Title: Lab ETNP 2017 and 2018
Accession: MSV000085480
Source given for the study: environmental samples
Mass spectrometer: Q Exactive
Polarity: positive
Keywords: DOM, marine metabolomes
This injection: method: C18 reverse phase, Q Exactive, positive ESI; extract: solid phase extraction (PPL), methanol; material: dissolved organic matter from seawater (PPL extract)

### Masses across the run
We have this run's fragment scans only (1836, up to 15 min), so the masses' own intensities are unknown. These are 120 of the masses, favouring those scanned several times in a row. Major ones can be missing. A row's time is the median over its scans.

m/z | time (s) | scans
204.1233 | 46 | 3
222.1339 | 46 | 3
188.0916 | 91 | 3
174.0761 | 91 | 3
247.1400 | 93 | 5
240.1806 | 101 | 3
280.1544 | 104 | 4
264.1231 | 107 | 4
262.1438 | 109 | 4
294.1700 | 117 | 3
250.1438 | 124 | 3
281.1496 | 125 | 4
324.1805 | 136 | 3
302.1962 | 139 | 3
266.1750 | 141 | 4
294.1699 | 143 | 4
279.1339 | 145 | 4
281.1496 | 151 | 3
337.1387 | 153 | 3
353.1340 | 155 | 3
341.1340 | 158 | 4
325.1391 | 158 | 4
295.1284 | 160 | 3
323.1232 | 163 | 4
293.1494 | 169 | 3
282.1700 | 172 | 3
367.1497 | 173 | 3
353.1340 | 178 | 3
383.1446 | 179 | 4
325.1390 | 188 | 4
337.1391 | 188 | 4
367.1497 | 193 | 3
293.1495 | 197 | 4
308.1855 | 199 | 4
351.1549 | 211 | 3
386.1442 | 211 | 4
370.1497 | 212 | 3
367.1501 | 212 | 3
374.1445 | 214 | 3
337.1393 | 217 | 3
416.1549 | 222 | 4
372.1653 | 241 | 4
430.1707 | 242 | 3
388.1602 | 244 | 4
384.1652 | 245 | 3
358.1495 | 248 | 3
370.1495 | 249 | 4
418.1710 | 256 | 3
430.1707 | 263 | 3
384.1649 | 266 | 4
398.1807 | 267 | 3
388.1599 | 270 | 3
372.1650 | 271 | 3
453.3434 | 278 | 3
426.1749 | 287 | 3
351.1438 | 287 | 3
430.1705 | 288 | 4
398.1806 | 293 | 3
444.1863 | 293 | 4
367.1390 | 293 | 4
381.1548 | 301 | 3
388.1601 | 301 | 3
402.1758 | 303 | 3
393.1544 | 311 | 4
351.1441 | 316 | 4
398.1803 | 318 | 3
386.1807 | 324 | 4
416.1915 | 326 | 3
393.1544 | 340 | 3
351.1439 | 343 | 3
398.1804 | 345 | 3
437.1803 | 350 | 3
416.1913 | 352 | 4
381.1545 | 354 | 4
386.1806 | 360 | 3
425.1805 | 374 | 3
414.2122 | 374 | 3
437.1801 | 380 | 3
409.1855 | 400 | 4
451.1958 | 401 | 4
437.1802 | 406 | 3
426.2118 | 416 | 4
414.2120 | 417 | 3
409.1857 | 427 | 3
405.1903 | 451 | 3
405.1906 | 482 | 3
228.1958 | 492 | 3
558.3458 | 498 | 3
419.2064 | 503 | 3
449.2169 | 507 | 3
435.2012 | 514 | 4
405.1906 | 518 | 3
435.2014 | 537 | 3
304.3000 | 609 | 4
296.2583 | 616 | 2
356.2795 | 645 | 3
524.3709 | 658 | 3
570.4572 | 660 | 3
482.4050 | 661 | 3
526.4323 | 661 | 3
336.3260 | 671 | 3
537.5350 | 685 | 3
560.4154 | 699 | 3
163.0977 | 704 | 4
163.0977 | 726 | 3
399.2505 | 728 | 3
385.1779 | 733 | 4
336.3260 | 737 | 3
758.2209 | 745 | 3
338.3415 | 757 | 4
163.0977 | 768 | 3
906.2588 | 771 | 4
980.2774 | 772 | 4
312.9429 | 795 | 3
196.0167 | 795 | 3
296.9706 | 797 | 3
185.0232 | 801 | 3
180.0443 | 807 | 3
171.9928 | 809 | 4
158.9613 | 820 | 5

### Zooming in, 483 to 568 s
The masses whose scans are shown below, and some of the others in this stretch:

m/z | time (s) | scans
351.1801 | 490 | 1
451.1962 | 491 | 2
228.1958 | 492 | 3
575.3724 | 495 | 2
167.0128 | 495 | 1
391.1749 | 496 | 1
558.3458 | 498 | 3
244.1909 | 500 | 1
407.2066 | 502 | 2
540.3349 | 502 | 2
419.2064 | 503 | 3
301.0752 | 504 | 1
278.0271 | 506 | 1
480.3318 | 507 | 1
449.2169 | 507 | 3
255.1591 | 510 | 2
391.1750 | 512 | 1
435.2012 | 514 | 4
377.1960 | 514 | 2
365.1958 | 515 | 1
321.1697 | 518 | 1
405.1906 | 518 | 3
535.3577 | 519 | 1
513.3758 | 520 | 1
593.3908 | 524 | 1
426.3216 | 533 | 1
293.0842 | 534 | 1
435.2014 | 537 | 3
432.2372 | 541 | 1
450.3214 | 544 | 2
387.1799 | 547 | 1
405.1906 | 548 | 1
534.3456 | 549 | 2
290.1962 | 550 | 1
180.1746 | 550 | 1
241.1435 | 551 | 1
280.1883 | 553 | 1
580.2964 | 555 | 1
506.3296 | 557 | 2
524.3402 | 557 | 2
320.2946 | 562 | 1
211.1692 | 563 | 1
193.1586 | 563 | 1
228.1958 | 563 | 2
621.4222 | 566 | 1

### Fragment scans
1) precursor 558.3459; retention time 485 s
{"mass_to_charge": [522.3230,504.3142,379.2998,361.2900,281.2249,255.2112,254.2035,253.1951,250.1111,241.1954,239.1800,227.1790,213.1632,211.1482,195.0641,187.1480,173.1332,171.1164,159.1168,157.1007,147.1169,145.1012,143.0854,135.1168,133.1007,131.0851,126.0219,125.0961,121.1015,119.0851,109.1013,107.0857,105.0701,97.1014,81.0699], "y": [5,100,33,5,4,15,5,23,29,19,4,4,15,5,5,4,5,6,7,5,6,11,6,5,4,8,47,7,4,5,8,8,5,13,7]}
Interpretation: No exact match. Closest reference: a known compound, CC(CCCNCCS(=O)(=O)O)C1CCC2C3C(O)CC4CC(O)CCC4(C)C3CC(O)C12C ([M+H]+ 502.3197), shifted by +56.0262 (+C3H4O). So [M+H]+ of C29H51NO7S. The link is tentative.
Peak assignments: 504.3142: C29H46NO4S+ (loss of 3 H2O) | 379.2998: C27H39O+ | 253.1951: C19H25+ | 250.1111: C10H20NO4S+ | 227.1790: C17H23+ | 213.1632: C16H21+ | 211.1482: C16H19+ | 187.1480: C14H19+ | 173.1332: C13H17+ | 171.1164: C13H15+ | 159.1168: C12H15+ | 157.1007: C12H13+ | 147.1169: C11H15+ | 145.1012: C11H13+ | 143.0854: C11H11+ | 135.1168: C10H15+ | 133.1007: C10H13+ | 131.0851: C10H11+ | 126.0219: C2H8NO3S+ | 121.1015: C9H13+ | 119.0851: C9H11+ | 109.1013: C8H13+ | 107.0857: C8H11+ | 105.0701: C8H9+ | 81.0699: C6H9+

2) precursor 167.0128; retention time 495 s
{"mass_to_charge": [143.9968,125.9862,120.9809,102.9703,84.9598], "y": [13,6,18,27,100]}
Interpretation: Reads as inorganic or metal-containing ion.

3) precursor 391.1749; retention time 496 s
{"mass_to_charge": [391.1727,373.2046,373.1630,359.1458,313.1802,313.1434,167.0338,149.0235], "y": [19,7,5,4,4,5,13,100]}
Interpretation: Ion C21H27O7+, likely [M+H]+ of C21H26O7; structure open.
Peak assignments: 391.1727: C21H27O7+ (precursor) | 313.1802: C20H25O3+ (loss of CH2O4) | 313.1434: C19H21O4+ (loss of C2H6O3) | 167.0338: C8H7O4+ | 149.0235: C8H5O3+

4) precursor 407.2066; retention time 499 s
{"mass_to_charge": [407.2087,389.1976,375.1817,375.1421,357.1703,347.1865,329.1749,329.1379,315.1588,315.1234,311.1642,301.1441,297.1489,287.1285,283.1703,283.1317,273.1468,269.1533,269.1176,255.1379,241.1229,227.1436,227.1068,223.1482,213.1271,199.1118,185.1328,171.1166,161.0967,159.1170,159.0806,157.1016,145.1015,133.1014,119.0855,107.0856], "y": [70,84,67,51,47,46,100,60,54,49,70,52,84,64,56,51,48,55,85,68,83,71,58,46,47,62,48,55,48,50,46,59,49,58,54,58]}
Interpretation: The ion is C22H31O7+.
Peak assignments: 407.2087: C22H31O7+ (precursor) | 357.1703: C21H25O5+ | 347.1865: C20H27O5+ (loss of C2H4O2) | 329.1749: C20H25O4+ (loss of C2H6O3) | 329.1379: C19H21O5+ | 315.1588: C19H23O4+ (loss of C3H8O3) | 311.1642: C20H23O3+ | 301.1441: C18H21O4+ (loss of C4H10O3) | 297.1489: C19H21O3+ | 287.1285: C17H19O4+ (loss of C5H12O3) | 283.1703: C19H23O2+ (loss of C3H8O5) | 269.1533: C18H21O2+ (loss of C4H10O5) | 255.1379: C17H19O2+ (loss of C5H12O5) | 241.1229: C16H17O2+ (loss of C6H14O5) | 227.1436: C16H19O+ (loss of C6H12O6) | 227.1068: C15H15O2+ (loss of C7H16O5) | 223.1482: C17H19+ (loss of C5H12O7) | 213.1271: C15H17O+ (loss of C7H14O6) | 199.1118: C14H15O+ | 185.1328: C14H17+ | 171.1166: C13H15+ | 161.0967: C11H13O+ | 159.1170: C12H15+ | 159.0806: C11H11O+ | 157.1016: C12H13+ | 145.1015: C11H13+ | 133.1014: C10H13+ | 119.0855: C9H11+ | 107.0856: C8H11+

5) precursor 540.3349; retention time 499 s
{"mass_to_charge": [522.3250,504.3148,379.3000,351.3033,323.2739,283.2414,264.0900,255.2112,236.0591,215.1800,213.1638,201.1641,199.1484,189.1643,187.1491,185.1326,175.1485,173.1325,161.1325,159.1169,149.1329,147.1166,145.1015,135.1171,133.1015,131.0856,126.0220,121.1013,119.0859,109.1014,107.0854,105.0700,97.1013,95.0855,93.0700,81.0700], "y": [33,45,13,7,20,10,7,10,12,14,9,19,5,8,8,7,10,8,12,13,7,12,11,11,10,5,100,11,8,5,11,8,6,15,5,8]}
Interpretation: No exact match. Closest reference: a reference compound, CC(CCC(=O)O)C1CCC2C3CCC4CC(NCCS(=O)(=O)O)CCC4(C)C3CCC12C ([M+H]+ 484.3091), shifted by +56.0262 (+C3H4O). So [M+H]+ of C29H49NO6S. The scaffold is a hypothesis.
Peak assignments: 522.3250: C29H48NO5S+ (loss of H2O) | 504.3148: C29H46NO4S+ (loss of 2 H2O) | 379.3000: C27H39O+ | 323.2739: C24H35+ | 215.1800: C16H23+ | 213.1638: C16H21+ | 201.1641: C15H21+ | 189.1643: C14H21+ | 187.1491: C14H19+ | 175.1485: C13H19+ | 173.1325: C13H17+ | 161.1325: C12H17+ | 159.1169: C12H15+ | 149.1329: C11H17+ | 147.1166: C11H15+ | 135.1171: C10H15+ | 133.1015: C10H13+ | 126.0220: C2H8NO3S+ | 121.1013: C9H13+ | 119.0859: C9H11+ | 109.1014: C8H13+ | 107.0854: C8H11+ | 105.0700: C8H9+ | 95.0855: C7H11+ | 93.0700: C7H9+ | 81.0700: C6H9+

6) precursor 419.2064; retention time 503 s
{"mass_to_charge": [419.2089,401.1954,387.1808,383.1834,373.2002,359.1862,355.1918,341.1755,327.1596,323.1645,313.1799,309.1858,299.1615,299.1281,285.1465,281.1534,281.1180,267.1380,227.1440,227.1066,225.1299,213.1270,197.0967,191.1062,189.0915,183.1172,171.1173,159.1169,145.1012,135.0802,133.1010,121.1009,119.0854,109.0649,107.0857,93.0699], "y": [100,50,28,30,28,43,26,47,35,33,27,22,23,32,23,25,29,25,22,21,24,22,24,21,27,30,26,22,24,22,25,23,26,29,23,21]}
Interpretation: The ion is C23H31O7+.
Peak assignments: 419.2089: C23H31O7+ (precursor) | 401.1954: C23H29O6+ (loss of H2O) | 387.1808: C22H27O6+ (loss of CH4O) | 373.2002: C22H29O5+ (loss of CH2O2) | 359.1862: C21H27O5+ (loss of C2H4O2) | 341.1755: C21H25O4+ (loss of C2H6O3) | 327.1596: C20H23O4+ (loss of C3H8O3) | 323.1645: C21H23O3+ | 313.1799: C20H25O3+ (loss of C3H6O4) | 309.1858: C21H25O2+ (loss of C2H6O5) | 299.1281: C18H19O4+ (loss of C5H12O3) | 281.1534: C19H21O2+ (loss of C4H10O5) | 267.1380: C18H19O2+ (loss of C5H12O5) | 227.1440: C16H19O+ (loss of C7H12O6) | 227.1066: C15H15O2+ (loss of C8H16O5) | 213.1270: C15H17O+ | 197.0967: C14H13O+ | 191.1062: C12H15O2+ | 189.0915: C12H13O2+ | 183.1172: C14H15+ | 171.1173: C13H15+ | 159.1169: C12H15+ | 145.1012: C11H13+ | 135.0802: C9H11O+ | 133.1010: C10H13+ | 121.1009: C9H13+ | 119.0854: C9H11+ | 109.0649: C7H9O+ | 107.0857: C8H11+ | 93.0699: C7H9+

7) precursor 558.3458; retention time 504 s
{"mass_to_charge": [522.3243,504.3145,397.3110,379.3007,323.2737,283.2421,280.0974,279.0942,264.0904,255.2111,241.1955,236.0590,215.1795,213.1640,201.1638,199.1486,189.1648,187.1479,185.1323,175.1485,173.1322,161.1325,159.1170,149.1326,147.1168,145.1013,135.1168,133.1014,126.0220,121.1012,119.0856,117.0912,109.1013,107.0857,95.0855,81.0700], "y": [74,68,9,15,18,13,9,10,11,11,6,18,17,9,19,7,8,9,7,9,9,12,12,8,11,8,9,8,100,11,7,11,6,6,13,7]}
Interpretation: Ion C29H52NO7S+, likely [M+H]+ of C29H51NO7S; structure open. Likely class: Steroids and steroid derivatives.
Peak assignments: 522.3243: C29H48NO5S+ (loss of 2 H2O) | 504.3145: C29H46NO4S+ (loss of 3 H2O) | 397.3110: C27H41O2+ | 379.3007: C27H39O+ | 283.2421: C21H31+ | 264.0904: C10H18NO5S+ | 255.2111: C19H27+ | 241.1955: C18H25+ | 236.0590: C8H14NO5S+ | 215.1795: C16H23+ | 213.1640: C16H21+ | 201.1638: C15H21+ | 199.1486: C15H19+ | 189.1648: C14H21+ | 187.1479: C14H19+ | 185.1323: C14H17+ | 175.1485: C13H19+ | 173.1322: C13H17+ | 161.1325: C12H17+ | 159.1170: C12H15+ | 149.1326: C11H17+ | 147.1168: C11H15+ | 145.1013: C11H13+ | 135.1168: C10H15+ | 133.1014: C10H13+ | 126.0220: C2H8NO3S+ | 121.1012: C9H13+ | 119.0856: C9H11+ | 117.0912: C6H13O2+ | 109.1013: C8H13+ | 107.0857: C8H11+ | 95.0855: C7H11+ | 81.0700: C6H9+

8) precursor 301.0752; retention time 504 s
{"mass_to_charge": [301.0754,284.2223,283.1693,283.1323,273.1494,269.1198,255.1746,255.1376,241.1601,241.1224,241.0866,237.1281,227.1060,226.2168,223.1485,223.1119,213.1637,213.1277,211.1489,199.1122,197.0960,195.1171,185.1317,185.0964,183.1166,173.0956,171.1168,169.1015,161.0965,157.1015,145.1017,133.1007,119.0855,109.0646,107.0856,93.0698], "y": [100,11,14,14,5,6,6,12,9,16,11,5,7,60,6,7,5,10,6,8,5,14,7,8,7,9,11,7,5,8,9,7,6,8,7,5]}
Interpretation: Tentative composition C14H13N4O2S+. A better scan would help confirm this.

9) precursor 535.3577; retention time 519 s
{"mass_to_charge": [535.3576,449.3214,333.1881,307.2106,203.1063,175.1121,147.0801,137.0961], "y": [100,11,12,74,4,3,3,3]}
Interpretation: Ion C25H48N6NaO5+, likely [M+Na]+ of C25H48N6O5; structure open.
Peak assignments: 535.3576: C25H48N6NaO5+ (precursor) | 449.3214: C21H42N6NaO3+ (loss of C4H6O2) | 333.1881: C12H25N6O5+ | 307.2106: C14H28N4NaO2+ | 203.1063: C13H15O2+ | 175.1121: C12H15O+ | 147.0801: C10H11O+ | 137.0961: C9H13O+
Structure candidates for C25H48N6O5 [M+Na]+, most likely first: CC(C)OC(=O)NCCCCCCNC(=O)NCCCCCCNC(=O)NCCCCCCN=C=O (in silico), p=14% | other, p=86%

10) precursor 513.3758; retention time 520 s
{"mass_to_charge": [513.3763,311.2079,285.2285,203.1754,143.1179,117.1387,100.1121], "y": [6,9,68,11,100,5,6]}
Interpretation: Elutes with scan 9, and the two masses fit one molecule, C25H48N6O5, as [M+Na]+ there and [M+H]+ here. So this ion is probably C25H49N6O5+.
Peak assignments: 513.3763: C25H49N6O5+ (precursor) | 311.2079: C15H27N4O3+ | 285.2285: C14H29N4O2+ | 203.1754: C10H23N2O2+ | 143.1179: C7H15N2O+ | 117.1387: C6H17N2+ | 100.1121: C6H14N+

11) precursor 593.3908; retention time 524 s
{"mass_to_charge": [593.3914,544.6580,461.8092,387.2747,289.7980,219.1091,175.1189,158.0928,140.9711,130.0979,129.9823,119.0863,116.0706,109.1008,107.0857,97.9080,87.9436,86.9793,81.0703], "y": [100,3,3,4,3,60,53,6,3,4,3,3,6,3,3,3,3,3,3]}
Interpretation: Tentative composition C31H53N4O7+.
Peak assignments: 593.3914: C31H53N4O7+ (precursor) | 219.1091: C7H15N4O4+ | 175.1189: C6H15N4O2+ | 158.0928: C6H12N3O2+ | 130.0979: C5H12N3O+ | 119.0863: C9H11+ | 116.0706: C5H10NO2+ | 109.1008: C8H13+ | 107.0857: C8H11+ | 81.0703: C6H9+

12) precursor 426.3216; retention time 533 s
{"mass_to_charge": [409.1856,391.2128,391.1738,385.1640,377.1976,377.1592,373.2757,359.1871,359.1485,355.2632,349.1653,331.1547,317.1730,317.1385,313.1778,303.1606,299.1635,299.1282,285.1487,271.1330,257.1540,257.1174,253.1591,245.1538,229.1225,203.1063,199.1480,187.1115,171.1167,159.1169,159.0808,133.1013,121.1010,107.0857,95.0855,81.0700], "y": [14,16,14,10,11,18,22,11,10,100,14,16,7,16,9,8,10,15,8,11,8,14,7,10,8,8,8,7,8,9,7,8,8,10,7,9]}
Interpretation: [M+NH4]+ of C24H40O5; a weak lead is cholic acid, CC(CCC(=O)O)C1CCC2C3C(O)CC4CC(O)CCC4(C)C3CC(O)C12C or something close to it. Some main peaks are unassigned, so the spectrum may be mixed.

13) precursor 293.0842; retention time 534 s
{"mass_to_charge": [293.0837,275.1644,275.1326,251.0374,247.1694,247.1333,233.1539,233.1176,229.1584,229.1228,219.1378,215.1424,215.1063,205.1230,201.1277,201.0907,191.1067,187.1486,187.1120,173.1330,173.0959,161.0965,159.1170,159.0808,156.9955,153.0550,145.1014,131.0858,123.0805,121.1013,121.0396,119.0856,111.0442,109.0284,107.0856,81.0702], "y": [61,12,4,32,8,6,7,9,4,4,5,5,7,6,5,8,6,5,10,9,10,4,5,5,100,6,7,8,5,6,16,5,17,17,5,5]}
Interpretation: Likely 4-((4-Isopropoxyphenyl)sulfonyl)phenol, CC(C)Oc1ccc(S(=O)(=O)c2ccc(O)cc2)cc1 or a close isomer (C15H16O4S, [M+H]+).
Peak assignments: 293.0837: C15H17O4S+ (precursor) | 251.0374: C12H11O4S+ (loss of C3H6) | 233.1176: C14H17O3+ (loss of COS) | 229.1228: C15H17O2+ (loss of O2S) | 215.1063: C14H15O2+ (loss of CH2O2S) | 205.1230: C13H17O2+ (loss of C2O2S) | 201.1277: C14H17O+ (loss of CO3S) | 201.0907: C13H13O2+ (loss of C2H4O2S) | 191.1067: C12H15O2+ (loss of C3H2O2S) | 187.1120: C13H15O+ (loss of C2H2O3S) | 173.1330: C13H17+ (loss of C2O4S) | 173.0959: C12H13O+ (loss of C3H4O3S) | 161.0965: C11H13O+ (loss of C4H4O3S) | 159.1170: C12H15+ (loss of C3H2O4S) | 159.0808: C11H11O+ (loss of C4H6O3S) | 156.9955: C6H5O3S+ (loss of C9H12O) | 153.0550: C8H9O3+ (loss of C7H8OS) | 145.1014: C11H13+ (loss of C4H4O4S) | 131.0858: C10H11+ (loss of C5H6O4S) | 123.0805: C8H11O+ (loss of C7H6O3S) | 121.1013: C9H13+ (loss of C6H4O4S) | 119.0856: C9H11+ (loss of C6H6O4S) | 111.0442: C6H7O2+ (loss of C9H10O2S) | 109.0284: C6H5O2+ (loss of C9H12O2S) | 107.0856: C8H11+ (loss of C7H6O4S) | 81.0702: C6H9+
Structure candidates for C15H16O4S [M+H]+, most likely first: 4-((4-Isopropoxyphenyl)sulfonyl)phenol, CC(C)Oc1ccc(S(=O)(=O)c2ccc(O)cc2)cc1, p=34% | other, p=66%

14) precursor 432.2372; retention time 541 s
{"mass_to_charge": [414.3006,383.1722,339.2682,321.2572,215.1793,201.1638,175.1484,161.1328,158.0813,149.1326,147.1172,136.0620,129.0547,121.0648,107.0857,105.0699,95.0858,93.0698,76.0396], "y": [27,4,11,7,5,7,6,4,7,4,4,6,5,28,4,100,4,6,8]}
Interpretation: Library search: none. Ranked ion formulas (unconfirmed): C24H34NO6+ 0.18. Small ions: 158.0813 C7H12NO3+, 136.0620 C5H6N5+, 121.0648 C8H9O+, 105.0699 C8H9+, 93.0698 C7H9+, 76.0396 C2H6NO2+.

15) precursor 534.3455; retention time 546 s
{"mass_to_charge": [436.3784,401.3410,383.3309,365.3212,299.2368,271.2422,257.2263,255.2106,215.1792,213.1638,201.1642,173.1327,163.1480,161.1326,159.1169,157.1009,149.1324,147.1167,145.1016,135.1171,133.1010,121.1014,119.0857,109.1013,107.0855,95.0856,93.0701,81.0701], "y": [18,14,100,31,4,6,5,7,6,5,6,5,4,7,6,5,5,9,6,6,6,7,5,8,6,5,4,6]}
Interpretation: The ion is C27H52NO7S+. A better scan would help confirm this.

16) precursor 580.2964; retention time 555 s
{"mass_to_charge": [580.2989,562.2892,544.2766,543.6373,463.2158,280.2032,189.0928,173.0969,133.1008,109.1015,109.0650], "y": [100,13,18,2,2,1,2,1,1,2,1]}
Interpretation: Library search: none. No formula scored well. Mass differences fit 2 H2O to 544.2766. Small ions: 133.1008 C10H13+, 109.1015 C8H13+, 109.0650 C7H9O+.

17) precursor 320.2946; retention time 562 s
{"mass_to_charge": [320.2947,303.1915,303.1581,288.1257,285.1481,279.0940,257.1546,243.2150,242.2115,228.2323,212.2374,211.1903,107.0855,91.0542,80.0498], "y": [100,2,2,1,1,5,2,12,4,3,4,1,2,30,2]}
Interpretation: Ion C21H38NO+, likely [M+H]+ of C21H37NO; structure open.
Peak assignments: 320.2947: C21H38NO+ (precursor) | 228.2323: C14H30NO+ (loss of C7H8) | 212.2374: C14H30N+ (loss of C7H8O) | 107.0855: C8H11+ | 91.0542: C7H7+ | 80.0498: C5H6N+
Structure candidates, most likely first: Funtumidine, CC(O)C1CCC2C3CCC4CC(N)CCC4(C)C3CCC12C as [M+H]+, p=5% | benzyl-(2-hydroxydodecyl)-dimethylazanium, CCCCCCCCCCC(O)C[N+](C)(C)Cc1ccccc1 as [M]+, p=5% | other, p=90%

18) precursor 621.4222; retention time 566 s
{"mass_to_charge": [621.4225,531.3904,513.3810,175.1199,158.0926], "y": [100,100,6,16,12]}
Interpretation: Tentative composition C33H57N4O7+.
Peak assignments: 621.4225: C33H57N4O7+ (precursor) | 531.3904: C30H51N4O4+ (loss of C3H6O3) | 513.3810: C30H49N4O3+ (loss of C3H8O4) | 175.1199: C6H15N4O2+ | 158.0926: C6H12N3O2+

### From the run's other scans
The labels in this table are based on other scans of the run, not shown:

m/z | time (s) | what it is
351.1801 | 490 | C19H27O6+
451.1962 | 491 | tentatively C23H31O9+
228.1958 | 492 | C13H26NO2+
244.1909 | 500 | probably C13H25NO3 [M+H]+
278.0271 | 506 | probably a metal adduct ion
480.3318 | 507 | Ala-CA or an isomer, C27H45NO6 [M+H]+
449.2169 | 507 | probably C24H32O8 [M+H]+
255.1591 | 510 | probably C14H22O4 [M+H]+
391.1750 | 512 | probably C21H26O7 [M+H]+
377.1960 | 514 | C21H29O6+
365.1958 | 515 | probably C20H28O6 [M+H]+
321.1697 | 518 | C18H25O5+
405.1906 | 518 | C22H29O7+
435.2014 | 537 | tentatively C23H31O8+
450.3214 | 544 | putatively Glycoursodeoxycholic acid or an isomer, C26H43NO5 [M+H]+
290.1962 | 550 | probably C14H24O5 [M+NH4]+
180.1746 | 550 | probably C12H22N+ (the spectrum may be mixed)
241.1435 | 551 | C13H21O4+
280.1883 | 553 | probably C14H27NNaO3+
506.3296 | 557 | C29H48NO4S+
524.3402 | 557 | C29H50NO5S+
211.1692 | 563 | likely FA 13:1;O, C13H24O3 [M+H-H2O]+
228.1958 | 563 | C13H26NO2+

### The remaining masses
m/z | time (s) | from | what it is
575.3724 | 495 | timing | probably [M+NH4]+ of the molecule that gives 558.3458 (C29H51NO7S)
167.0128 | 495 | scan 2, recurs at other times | probably an inorganic or metal-containing ion (perhaps background, or a peak's tail)
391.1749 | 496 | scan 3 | probably C21H26O7 [M+H]+
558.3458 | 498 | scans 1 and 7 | probably C29H51NO7S [M+H]+
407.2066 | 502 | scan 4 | C22H31O7+
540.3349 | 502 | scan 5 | probably C29H49NO6S [M+H]+
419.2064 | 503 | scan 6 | C23H31O7+
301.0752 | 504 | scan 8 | tentatively C14H13N4O2S+
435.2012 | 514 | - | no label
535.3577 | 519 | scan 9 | probably C25H48N6O5 [M+Na]+
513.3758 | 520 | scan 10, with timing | probably [M+H]+ of the molecule that gives 535.3577 (C25H48N6O5)
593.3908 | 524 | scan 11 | tentatively C31H53N4O7+
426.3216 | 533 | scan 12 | tentatively cholic acid or an isomer, C24H40O5 [M+NH4]+ (the spectrum may be mixed)
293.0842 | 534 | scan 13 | likely 4-((4-Isopropoxyphenyl)sulfonyl)phenol or an isomer, C15H16O4S [M+H]+, usually a lab contaminant
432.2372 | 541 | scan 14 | no label
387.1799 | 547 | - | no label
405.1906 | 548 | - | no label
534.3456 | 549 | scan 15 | probably C27H52NO7S+
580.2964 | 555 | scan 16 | no label
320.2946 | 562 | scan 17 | probably C21H37NO [M+H]+
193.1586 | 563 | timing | probably [M+H-2H2O]+ of the molecule that gives 211.1692 (likely FA 13:1;O)
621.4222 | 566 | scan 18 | tentatively C33H57N4O7+

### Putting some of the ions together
- At 498 s, 2 masses probably come from one molecule, C29H51NO7S: 558.3458 [M+H]+ and 575.3724 [M+NH4]+.
- At 519 s, 2 masses probably come from one molecule, C25H48N6O5: 535.3577 [M+Na]+ and 513.3758 [M+H]+.
- At 563 s, 2 masses probably come from one molecule, likely FA 13:1;O (C13H24O3): 211.1692 [M+H-H2O]+ and 193.1586 [M+H-2H2O]+.